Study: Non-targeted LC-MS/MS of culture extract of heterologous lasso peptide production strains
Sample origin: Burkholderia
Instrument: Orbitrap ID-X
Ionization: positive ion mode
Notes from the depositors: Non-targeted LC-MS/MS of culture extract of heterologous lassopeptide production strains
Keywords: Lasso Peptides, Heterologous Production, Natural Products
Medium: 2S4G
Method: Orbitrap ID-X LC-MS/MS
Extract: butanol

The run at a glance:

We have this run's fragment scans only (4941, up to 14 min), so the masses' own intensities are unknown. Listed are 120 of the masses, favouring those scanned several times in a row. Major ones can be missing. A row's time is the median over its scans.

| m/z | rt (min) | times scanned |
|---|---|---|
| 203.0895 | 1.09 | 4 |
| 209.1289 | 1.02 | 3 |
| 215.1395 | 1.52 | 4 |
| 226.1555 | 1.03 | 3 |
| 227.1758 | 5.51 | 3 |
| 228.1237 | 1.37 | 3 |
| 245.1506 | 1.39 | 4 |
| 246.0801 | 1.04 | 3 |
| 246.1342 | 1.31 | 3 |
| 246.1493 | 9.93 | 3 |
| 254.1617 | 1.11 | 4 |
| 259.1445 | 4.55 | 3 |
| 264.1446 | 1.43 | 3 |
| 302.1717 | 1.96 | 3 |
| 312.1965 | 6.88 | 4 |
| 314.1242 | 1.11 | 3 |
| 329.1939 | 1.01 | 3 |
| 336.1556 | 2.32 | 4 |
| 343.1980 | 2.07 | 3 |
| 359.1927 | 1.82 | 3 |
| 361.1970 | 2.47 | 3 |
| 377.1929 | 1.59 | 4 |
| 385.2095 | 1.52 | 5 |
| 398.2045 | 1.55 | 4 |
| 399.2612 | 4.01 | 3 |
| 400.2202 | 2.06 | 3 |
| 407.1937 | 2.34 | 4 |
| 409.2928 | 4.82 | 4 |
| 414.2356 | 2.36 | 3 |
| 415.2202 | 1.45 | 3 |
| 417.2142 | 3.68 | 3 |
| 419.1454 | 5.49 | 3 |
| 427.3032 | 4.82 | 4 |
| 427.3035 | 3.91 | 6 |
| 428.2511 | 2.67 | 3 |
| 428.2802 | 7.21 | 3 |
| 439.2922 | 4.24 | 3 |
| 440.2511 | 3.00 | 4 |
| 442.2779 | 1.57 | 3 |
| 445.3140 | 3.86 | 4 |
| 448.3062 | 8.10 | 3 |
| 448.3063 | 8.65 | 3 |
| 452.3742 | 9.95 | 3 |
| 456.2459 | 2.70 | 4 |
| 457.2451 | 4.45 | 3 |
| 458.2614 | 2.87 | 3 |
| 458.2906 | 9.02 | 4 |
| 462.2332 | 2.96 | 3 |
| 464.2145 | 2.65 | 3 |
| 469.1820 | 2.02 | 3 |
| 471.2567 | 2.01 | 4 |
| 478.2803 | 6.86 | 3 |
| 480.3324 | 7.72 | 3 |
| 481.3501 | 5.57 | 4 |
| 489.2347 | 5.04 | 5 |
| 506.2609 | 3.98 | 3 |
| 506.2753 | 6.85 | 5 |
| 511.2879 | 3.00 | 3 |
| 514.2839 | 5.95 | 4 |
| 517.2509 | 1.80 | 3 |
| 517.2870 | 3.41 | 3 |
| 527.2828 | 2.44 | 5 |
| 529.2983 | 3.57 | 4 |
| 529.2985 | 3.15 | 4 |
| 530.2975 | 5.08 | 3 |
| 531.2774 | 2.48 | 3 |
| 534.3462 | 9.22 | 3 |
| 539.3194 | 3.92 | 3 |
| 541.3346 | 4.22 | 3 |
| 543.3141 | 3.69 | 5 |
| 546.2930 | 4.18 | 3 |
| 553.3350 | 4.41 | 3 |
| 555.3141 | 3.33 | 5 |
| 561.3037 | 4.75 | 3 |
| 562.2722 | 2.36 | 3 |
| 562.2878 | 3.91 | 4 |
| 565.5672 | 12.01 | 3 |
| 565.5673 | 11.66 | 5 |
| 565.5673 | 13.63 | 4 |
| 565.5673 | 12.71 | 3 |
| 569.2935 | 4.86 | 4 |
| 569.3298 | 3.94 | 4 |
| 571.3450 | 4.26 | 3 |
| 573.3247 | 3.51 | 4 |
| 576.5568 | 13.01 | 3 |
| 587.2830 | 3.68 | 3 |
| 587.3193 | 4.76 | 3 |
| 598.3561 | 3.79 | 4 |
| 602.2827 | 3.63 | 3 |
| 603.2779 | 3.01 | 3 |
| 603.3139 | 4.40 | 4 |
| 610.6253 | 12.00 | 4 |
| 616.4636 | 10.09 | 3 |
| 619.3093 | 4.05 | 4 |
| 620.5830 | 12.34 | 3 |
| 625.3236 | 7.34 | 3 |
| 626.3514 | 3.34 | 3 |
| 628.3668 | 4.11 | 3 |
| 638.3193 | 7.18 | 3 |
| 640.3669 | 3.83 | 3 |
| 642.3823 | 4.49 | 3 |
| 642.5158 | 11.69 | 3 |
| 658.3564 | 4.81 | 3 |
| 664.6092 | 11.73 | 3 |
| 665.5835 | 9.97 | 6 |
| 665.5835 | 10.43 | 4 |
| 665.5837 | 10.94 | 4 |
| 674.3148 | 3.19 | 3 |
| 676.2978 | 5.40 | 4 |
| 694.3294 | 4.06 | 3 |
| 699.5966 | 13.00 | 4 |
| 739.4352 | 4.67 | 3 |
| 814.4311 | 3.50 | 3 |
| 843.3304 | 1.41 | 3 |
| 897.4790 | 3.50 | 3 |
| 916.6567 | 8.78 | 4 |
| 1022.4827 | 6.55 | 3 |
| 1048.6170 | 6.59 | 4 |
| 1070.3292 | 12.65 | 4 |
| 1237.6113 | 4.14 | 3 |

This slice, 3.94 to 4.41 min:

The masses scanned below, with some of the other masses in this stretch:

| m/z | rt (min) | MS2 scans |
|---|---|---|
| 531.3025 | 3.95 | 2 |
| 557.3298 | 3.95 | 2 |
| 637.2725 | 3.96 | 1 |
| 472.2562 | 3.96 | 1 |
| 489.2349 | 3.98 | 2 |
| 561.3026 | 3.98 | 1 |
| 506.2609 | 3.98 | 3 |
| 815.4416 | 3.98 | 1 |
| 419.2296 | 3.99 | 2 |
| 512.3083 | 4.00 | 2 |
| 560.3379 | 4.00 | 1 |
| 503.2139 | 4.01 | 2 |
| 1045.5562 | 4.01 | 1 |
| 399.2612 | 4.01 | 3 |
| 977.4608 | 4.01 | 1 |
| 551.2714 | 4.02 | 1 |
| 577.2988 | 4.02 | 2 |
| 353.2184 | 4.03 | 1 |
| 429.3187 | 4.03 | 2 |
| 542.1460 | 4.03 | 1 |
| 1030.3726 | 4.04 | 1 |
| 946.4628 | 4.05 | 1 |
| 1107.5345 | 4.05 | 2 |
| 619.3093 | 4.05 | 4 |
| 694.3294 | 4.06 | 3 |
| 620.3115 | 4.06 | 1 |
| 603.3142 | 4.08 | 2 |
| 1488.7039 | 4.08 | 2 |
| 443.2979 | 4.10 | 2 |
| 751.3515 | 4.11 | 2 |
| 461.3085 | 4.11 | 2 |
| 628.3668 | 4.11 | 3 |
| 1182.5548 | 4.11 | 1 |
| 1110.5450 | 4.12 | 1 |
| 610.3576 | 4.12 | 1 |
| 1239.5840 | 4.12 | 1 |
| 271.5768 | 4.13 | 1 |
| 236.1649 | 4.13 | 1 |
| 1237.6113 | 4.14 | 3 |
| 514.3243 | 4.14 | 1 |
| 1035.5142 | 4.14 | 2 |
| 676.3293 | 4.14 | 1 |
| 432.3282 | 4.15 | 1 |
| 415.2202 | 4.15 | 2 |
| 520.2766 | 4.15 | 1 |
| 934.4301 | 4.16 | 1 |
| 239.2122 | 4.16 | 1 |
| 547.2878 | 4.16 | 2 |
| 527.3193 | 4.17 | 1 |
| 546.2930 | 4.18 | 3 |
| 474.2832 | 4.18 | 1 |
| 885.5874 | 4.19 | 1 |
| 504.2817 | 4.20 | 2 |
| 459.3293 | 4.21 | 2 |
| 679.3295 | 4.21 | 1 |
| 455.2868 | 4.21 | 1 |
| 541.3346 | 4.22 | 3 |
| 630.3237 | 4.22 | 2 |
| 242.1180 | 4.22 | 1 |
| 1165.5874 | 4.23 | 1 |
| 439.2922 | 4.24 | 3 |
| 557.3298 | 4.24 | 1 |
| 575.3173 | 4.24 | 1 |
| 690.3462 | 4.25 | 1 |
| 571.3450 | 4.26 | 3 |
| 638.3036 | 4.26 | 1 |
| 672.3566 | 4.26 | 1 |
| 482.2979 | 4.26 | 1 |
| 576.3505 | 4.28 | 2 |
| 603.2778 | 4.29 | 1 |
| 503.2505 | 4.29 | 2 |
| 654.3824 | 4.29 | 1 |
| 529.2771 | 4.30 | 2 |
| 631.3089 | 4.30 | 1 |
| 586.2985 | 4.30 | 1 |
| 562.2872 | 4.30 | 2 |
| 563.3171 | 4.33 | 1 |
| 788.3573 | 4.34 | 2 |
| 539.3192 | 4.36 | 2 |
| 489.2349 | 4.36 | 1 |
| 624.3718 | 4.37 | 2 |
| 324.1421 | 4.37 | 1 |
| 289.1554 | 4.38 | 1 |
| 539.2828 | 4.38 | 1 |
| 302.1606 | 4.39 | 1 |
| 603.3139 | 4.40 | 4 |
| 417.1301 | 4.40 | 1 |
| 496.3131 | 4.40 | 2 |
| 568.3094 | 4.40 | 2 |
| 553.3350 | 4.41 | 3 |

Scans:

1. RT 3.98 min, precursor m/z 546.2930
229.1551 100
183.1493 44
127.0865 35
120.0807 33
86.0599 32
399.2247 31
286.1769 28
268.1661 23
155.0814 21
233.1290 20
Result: Peaks explained: 229.1551 C11H21N2O3+, 183.1493 C10H19N2O+, 127.0865 C6H11N2O+, 120.0807 C8H10N+. C27H40N5O7+; most likely C27H39N5O7 as [M+H]+. No structure assigned. Likely class: Carboxylic acids and derivatives.

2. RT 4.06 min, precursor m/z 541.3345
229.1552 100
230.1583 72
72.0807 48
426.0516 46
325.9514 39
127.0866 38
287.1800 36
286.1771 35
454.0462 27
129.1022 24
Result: The ion is C25H45N6O7+. Another ion of the same compound would help confirm this.

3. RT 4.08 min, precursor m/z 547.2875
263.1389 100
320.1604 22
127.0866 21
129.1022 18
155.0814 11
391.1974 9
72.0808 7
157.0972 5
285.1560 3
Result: Fragment formulas: 320.1604 C16H22N3O4+, 263.1389 C14H19N2O3+. C26H39N6O7+; most likely C26H38N6O7 as [M+H]+. No structure assigned. Likely class: Polypeptides.

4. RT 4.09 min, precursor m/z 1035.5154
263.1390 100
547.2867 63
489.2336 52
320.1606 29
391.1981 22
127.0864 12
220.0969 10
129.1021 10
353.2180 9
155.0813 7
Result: Low-mass fragments fit 155.0813 C7H11N2O2+, 129.1021 C6H13N2O+, 127.0864 C6H11N2O+.

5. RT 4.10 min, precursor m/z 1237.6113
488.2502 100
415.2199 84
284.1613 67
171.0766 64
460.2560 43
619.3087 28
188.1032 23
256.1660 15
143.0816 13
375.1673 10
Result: C58H85N12O18+; most likely C29H42N6O9 as [2M+H]+. No structure assigned. Another ion of the same compound would help confirm this.

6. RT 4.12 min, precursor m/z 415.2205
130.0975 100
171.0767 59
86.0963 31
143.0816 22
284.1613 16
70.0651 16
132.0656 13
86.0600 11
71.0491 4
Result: The ion is C18H31N4O7+. Possibly formed in the source.

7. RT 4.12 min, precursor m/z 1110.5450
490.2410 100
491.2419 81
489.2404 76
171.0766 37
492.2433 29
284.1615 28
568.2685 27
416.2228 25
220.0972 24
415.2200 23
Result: Low-mass fragments fit 171.0766 C7H11N2O3+.

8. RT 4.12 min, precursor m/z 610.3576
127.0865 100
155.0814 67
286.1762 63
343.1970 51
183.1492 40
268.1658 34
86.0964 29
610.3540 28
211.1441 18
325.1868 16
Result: Peaks explained: 343.1970 C15H27N4O5+, 286.1762 C13H24N3O4+, 268.1658 C13H22N3O3+, 183.1492 C10H19N2O+, 155.0814 C7H11N2O2+, 127.0865 C6H11N2O+. C28H48N7O8+; most likely C28H47N7O8 as [M+H]+. No structure assigned. Likely class: Polypeptides.

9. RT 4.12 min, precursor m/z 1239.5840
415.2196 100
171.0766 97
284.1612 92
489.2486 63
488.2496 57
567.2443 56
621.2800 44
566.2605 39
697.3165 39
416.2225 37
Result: Low-mass fragments fit 171.0766 C7H11N2O3+.

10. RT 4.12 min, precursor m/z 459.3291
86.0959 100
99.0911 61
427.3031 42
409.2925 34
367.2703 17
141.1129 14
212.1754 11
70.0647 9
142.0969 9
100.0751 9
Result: Mass differences fit CH4O to 427.3031. Low-mass fragments fit 99.0911 C5H11N2+, 86.0959 C5H12N+, 70.0647 C4H8N+. Often a marker: 86.0959 (leucine or isoleucine immonium); isomers are possible. Tentative formulas, best first: C21H43N6O5+ 0.16.

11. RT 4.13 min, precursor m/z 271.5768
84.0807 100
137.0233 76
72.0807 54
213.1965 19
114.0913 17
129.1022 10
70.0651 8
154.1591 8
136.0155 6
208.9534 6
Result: Low-mass fragments fit 70.0651 C4H8N+.

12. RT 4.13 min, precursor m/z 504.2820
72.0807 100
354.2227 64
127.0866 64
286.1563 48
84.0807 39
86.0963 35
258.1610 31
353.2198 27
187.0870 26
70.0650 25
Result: Assigned ions: 127.0866 C6H11N2O+, 84.0807 C5H10N+, 72.0807 C4H10N+. Tentative composition C25H38N5O6+.
Candidates for C25H37N5O6 [M+H]+, with the chance of each: Serine, L-valyl-tryptophyl-isoleucyl-, CCC(C)C(NC(=O)C(Cc1c[nH]c2ccccc12)NC(=O)C(N)C(C)C)C(=O)NC(CO)C(=O)O: 0.17 | not listed: 0.83

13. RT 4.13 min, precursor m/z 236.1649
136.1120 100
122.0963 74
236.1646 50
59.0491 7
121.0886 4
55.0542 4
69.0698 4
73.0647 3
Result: Fragment formulas: 136.1120 C9H14N+, 122.0963 C8H12N+. The ion is C14H22NO2+.

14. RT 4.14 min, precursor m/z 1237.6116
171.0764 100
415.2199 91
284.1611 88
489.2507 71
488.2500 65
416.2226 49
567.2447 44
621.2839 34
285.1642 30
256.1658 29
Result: C58H85N12O18+; most likely C29H42N6O9 as [2M+H]+. No structure assigned. Another ion of the same compound would help confirm this.

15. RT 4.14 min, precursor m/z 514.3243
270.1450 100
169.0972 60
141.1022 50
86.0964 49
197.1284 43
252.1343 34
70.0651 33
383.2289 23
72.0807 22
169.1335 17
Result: Assigned ions: 270.1450 C12H20N3O4+, 252.1343 C12H18N3O3+, 197.1284 C10H17N2O2+, 169.0972 C8H13N2O2+, 141.1022 C7H13N2O+, 86.0964 C5H12N+. C24H44N5O7+; most likely C24H43N5O7 as [M+H]+. No structure assigned. Likely class: Polypeptides.

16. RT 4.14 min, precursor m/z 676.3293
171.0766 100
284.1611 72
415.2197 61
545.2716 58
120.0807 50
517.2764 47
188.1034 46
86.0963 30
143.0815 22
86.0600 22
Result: Low-mass fragments fit 171.0766 C7H11N2O3+, 143.0815 C6H11N2O2+, 120.0807 C8H10N+, 86.0963 C5H12N+, 86.0600 C4H8NO+. Often a marker: 120.0807 (phenylalanine immonium), 86.0963 (leucine or isoleucine immonium); isomers are possible.

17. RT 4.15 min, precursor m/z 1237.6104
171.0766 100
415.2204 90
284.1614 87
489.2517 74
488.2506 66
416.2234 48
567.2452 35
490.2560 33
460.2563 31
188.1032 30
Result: C58H85N12O18+; most likely C29H42N6O9 as [2M+H]+. No structure assigned. Another ion of the same compound would help confirm this.

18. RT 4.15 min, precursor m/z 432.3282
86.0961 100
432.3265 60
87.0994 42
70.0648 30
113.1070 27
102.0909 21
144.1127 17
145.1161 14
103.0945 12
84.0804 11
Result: Low-mass fragments fit 144.1127 C6H14N3O+, 113.1070 C6H13N2+, 86.0961 C5H12N+, 84.0804 C5H10N+, 70.0648 C4H8N+. Often a marker: 86.0961 (leucine or isoleucine immonium), 70.0648 (proline immonium); isomers are possible.

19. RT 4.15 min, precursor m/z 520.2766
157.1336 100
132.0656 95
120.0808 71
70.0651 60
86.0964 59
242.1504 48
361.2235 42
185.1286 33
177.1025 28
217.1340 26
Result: C25H38N5O7+; most likely C25H37N5O7 as [M+H]+. No structure assigned. Likely class: Polypeptides.

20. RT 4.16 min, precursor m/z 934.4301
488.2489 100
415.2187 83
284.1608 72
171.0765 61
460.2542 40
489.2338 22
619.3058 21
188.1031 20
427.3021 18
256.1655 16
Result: Low-mass fragments fit 171.0765 C7H11N2O3+.

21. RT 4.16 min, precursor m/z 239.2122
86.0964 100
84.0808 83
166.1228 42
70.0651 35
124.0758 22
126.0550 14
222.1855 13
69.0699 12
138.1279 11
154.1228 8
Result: Peaks explained: 166.1228 C10H16NO+, 86.0964 C5H12N+, 84.0808 C5H10N+, 70.0651 C4H8N+. The ion is C14H27N2O+.

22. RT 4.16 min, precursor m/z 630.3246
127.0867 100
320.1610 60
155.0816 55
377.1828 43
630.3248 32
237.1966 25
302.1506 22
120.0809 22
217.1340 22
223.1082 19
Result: Tentative composition C30H44N7O8+. This spectrum alone may not be enough to confirm it.
Candidates for C30H43N7O8 [M+H]+, with the chance of each: NCCCCC(NC(=O)C1CCC(=O)N1)C(=O)NC(Cc1ccccc1)C(=O)N1CCCC1C(=O)NC(CCC(N)=O)C(=O)O (in silico): 0.10 | not listed: 0.90

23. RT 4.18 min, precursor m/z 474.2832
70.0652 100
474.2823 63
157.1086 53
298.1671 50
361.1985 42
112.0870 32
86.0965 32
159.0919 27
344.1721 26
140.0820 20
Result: Assigned product ions: 361.1985 C17H25N6O3+, 298.1671 C16H20N5O+, 157.1086 C6H13N4O+, 70.0652 C4H8N+. [M+H]+ of C23H35N7O4; a weak lead is CCC(C)C(NC(=O)C(Cc1c[nH]c2ccccc12)NC(=O)C(N)CCCN=C(N)N)C(=O)O or something close to it. Likely class: Polypeptides.

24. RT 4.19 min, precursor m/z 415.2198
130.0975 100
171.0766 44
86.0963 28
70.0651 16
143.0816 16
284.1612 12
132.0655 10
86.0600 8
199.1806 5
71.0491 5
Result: Tentative composition C18H31N4O7+. Possibly formed in the source.

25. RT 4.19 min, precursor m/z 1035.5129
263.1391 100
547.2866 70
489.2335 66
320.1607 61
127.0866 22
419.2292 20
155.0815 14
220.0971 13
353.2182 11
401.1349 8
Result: Low-mass fragments fit 155.0815 C7H11N2O2+, 127.0866 C6H11N2O+.

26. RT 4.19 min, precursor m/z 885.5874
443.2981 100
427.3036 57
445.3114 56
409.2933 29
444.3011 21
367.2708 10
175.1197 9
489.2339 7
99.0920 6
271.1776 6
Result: Tentative composition C40H77N12O10+. Another ion of the same compound would help confirm this.

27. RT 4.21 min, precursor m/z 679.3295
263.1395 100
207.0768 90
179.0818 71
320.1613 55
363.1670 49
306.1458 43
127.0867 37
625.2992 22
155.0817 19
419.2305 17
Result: Mass differences fit 3 H2O to 625.2992. Low-mass fragments fit 155.0817 C7H11N2O2+, 127.0867 C6H11N2O+.

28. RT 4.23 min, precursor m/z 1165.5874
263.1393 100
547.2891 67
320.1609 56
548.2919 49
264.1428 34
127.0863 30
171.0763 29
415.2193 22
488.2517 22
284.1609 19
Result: Low-mass fragments fit 171.0763 C7H11N2O3+, 127.0863 C6H11N2O+.

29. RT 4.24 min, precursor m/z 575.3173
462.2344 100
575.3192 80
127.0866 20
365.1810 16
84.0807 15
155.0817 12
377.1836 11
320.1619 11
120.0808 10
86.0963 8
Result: Low-mass fragments fit 155.0817 C7H11N2O2+, 127.0866 C6H11N2O+, 120.0808 C8H10N+, 86.0963 C5H12N+, 84.0807 C5H10N+.

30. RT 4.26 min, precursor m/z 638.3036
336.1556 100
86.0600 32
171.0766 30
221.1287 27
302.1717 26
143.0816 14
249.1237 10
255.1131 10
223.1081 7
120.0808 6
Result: Low-mass fragments fit 171.0766 C7H11N2O3+, 143.0816 C6H11N2O2+, 120.0808 C8H10N+, 86.0600 C4H8NO+.

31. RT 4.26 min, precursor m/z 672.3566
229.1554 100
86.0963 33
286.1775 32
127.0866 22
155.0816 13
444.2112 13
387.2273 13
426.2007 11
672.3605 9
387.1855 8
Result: Low-mass fragments fit 155.0816 C7H11N2O2+, 127.0866 C6H11N2O+, 86.0963 C5H12N+. Often a marker: 86.0963 (leucine or isoleucine immonium); isomers are possible.

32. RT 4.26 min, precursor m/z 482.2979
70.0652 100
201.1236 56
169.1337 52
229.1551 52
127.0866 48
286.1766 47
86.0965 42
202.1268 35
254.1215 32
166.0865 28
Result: C23H40N5O6+; most likely C23H39N5O6 as [M+H]+. No structure assigned. Likely class: Polypeptides. A better scan would help confirm this.

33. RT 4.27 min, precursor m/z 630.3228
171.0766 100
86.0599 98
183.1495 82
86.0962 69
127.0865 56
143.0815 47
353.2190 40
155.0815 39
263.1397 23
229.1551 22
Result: Low-mass fragments fit 171.0766 C7H11N2O3+, 143.0815 C6H11N2O2+, 127.0865 C6H11N2O+, 86.0962 C5H12N+, 86.0599 C4H8NO+. Often a marker: 86.0962 (leucine or isoleucine immonium); isomers are possible.

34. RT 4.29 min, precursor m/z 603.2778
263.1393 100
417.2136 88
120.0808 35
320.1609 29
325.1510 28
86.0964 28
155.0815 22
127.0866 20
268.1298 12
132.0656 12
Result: Low-mass fragments fit 155.0815 C7H11N2O2+, 132.0656 C5H10NO3+, 127.0866 C6H11N2O+, 120.0808 C8H10N+, 86.0964 C5H12N+. Often a marker: 120.0808 (phenylalanine immonium), 86.0964 (leucine or isoleucine immonium); isomers are possible. Tentative formulas, best first: C28H39N6O9+ 0.20.

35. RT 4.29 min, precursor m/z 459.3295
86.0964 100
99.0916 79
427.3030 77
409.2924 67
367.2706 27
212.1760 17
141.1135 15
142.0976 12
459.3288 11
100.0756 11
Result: Mass differences fit CH4O to 427.3030. Low-mass fragments fit 142.0976 C6H12N3O+, 141.1135 C6H13N4+, 100.0756 C5H10NO+, 99.0916 C5H11N2+, 86.0964 C5H12N+. Often a marker: 86.0964 (leucine or isoleucine immonium); isomers are possible. Tentative formulas, best first: C21H43N6O5+ 0.37.

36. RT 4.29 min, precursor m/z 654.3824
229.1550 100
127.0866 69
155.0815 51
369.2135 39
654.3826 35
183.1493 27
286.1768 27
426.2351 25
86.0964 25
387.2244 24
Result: Assigned ions: 229.1550 C11H21N2O3+, 183.1493 C10H19N2O+, 155.0815 C7H11N2O2+, 127.0866 C6H11N2O+. C30H52N7O9+; most likely C30H51N7O9 as [M+H]+. No structure assigned. Likely class: Polypeptides.

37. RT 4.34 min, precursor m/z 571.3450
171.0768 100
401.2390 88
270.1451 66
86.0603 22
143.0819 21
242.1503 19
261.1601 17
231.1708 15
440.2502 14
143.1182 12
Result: Fragments: 401.2390 C18H33N4O6+, 270.1451 C12H20N3O4+, 171.0768 C7H11N2O3+, 86.0603 C4H8NO+. C26H47N6O8+; most likely C26H46N6O8 as [M+H]+. No structure assigned. Likely class: Carboxylic acids and derivatives.

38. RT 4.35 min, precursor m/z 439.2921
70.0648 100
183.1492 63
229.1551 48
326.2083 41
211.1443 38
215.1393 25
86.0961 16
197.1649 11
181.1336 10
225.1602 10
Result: Assigned product ions: 183.1492 C10H19N2O+, 70.0648 C4H8N+. C22H39N4O5+; most likely C22H38N4O5 as [M+H]+. No structure assigned. Likely class: Polypeptides.
Candidates for C22H38N4O5 [M+H]+, with the chance of each: CC(C)CC(N)C(=O)N1CCCC1C(=O)N1CCCC1C(=O)NC(CC(C)C)C(=O)O: 0.04 | CCC(C)C(NC(=O)C1CCCN1C(=O)C1CCCN1C(=O)C(N)CC(C)C)C(=O)O (in silico): 0.04 | CCC(C)C(N)C(=O)N1CCCC1C(=O)N1CCCC1C(=O)NC(C(=O)O)C(C)CC (in silico): 0.03 | CCC(C)C(N)C(=O)N1CCCC1C(=O)N1CCCC1C(=O)NC(CC(C)C)C(=O)O (in silico): 0.03 | not listed: 0.86

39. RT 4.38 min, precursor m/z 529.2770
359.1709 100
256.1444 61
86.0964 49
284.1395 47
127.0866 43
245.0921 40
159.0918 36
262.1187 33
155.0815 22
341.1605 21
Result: Assigned ions: 359.1709 C18H23N4O4+, 284.1395 C16H18N3O2+, 256.1444 C15H18N3O+, 245.0921 C13H13N2O3+, 127.0866 C6H11N2O+, 86.0964 C5H12N+. C26H37N6O6+; most likely C26H36N6O6 as [M+H]+. No structure assigned. Likely class: Polypeptides.
Candidates for C26H36N6O6 [M+H]+, with the chance of each: CCC(C)C(NC(=O)CN)C(=O)N1CCCC1C(=O)NC(Cc1c[nH]c2ccccc12)C(=O)NCC(=O)O (in silico): 0.07 | CC(C)CC(NC(=O)CN)C(=O)N1CCCC1C(=O)NC(Cc1c[nH]c2ccccc12)C(=O)NCC(=O)O (in silico): 0.07 | not listed: 0.86

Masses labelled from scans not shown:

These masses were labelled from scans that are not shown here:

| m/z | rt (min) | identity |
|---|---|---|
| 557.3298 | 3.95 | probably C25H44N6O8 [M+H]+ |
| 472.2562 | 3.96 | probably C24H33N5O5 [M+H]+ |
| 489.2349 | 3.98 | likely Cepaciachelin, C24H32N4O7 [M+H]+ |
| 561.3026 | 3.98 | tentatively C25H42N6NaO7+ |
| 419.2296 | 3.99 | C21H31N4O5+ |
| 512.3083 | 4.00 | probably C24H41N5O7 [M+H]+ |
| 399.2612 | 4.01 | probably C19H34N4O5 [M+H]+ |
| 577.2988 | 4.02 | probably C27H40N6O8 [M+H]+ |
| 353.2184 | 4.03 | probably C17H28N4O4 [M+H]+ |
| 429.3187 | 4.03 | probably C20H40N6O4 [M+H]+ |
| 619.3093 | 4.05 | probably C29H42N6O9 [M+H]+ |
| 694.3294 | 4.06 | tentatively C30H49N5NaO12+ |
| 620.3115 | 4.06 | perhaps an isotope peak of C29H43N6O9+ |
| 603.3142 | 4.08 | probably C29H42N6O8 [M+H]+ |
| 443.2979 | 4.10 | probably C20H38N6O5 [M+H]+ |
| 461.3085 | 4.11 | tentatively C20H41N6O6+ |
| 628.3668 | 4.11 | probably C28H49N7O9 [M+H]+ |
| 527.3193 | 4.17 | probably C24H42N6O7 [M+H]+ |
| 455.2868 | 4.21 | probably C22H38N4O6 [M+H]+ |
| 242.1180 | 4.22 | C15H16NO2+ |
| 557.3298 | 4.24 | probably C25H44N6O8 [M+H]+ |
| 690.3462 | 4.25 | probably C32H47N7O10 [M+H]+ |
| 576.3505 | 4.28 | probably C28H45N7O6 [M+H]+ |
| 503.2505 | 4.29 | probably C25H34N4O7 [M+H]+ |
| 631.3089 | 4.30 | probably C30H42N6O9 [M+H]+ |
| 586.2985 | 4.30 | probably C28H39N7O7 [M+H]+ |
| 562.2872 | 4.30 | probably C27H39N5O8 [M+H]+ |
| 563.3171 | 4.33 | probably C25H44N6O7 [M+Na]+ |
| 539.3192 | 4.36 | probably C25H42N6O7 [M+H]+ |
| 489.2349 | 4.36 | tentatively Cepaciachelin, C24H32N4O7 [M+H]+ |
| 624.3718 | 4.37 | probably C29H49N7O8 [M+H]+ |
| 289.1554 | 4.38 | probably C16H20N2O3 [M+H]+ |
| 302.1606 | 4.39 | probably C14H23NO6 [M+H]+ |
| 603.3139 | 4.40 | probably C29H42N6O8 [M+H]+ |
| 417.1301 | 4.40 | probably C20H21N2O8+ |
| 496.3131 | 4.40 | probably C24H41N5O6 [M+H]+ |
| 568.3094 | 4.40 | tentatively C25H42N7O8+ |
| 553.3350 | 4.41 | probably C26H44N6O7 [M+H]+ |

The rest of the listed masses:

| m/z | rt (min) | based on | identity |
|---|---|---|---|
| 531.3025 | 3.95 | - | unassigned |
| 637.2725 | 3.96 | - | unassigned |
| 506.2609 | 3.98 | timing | probably [M+NH4]+ of the molecule that gives 489.2349 (likely Cepaciachelin) |
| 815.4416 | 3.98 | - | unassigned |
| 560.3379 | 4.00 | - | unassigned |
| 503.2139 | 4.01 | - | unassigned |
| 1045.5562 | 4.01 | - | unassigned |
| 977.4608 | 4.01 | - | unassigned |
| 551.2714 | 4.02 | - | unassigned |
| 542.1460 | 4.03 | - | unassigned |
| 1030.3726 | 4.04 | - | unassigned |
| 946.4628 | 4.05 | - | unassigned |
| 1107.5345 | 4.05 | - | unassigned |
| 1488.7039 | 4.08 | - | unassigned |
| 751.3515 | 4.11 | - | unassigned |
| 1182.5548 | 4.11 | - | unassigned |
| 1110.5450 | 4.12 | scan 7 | unassigned |
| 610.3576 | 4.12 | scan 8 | probably C28H47N7O8 [M+H]+ |
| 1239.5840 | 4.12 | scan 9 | unassigned |
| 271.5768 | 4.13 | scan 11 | unassigned |
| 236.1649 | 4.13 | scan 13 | C14H22NO2+ |
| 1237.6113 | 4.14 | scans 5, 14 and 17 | probably C29H42N6O9 [2M+H]+ |
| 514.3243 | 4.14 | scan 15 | probably C24H43N5O7 [M+H]+ |
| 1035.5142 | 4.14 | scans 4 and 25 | unassigned |
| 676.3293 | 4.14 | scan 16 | unassigned |
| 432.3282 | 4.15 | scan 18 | unassigned |
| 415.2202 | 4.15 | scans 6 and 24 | probably C18H31N4O7+ |
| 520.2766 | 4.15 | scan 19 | probably C25H37N5O7 [M+H]+ |
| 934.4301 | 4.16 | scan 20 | unassigned |
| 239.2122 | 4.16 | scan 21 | C14H27N2O+ |
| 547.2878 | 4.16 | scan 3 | probably C26H38N6O7 [M+H]+ |
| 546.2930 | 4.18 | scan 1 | probably C27H39N5O7 [M+H]+ |
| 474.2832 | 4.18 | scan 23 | tentatively CCC(C)C(NC(=O)C(Cc1c[nH]c2ccccc12)NC(=O)C(N)CCCN=C(N)N)C(=O)O or an isomer, C23H35N7O4 [M+H]+ |
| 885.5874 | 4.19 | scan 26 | tentatively C40H77N12O10+ |
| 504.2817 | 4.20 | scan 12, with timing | tentatively C25H38N5O6+, though it may just be [M+Na]+ of the molecule that gives 482.2979 (C23H39N5O6) |
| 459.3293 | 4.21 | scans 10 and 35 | unassigned |
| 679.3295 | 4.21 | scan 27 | unassigned |
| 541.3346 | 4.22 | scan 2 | probably C25H45N6O7+ |
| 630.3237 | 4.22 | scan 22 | tentatively C30H44N7O8+ |
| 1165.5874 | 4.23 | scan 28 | unassigned |
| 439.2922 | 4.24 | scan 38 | probably C22H38N4O5 [M+H]+ |
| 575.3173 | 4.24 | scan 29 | unassigned |
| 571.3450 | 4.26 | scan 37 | probably C26H46N6O8 [M+H]+ |
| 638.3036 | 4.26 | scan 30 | unassigned |
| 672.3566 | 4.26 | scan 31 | unassigned |
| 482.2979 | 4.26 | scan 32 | probably C23H39N5O6 [M+H]+ |
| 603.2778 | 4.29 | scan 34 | unassigned |
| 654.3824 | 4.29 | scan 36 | probably C30H51N7O9 [M+H]+ |
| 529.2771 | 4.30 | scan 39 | probably C26H36N6O6 [M+H]+ |
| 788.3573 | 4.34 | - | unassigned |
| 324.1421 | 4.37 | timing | probably [M+Na]+ of the molecule that gives 302.1606 (C14H23NO6) |
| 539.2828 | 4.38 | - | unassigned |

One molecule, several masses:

- At 3.98 min, 2 masses probably come from one molecule, likely Cepaciachelin (C24H32N4O7): 489.2349 [M+H]+ and 506.2609 [M+NH4]+.
- At 4.39 min, 2 masses probably come from one molecule, C14H23NO6: 302.1606 [M+H]+ and 324.1421 [M+Na]+.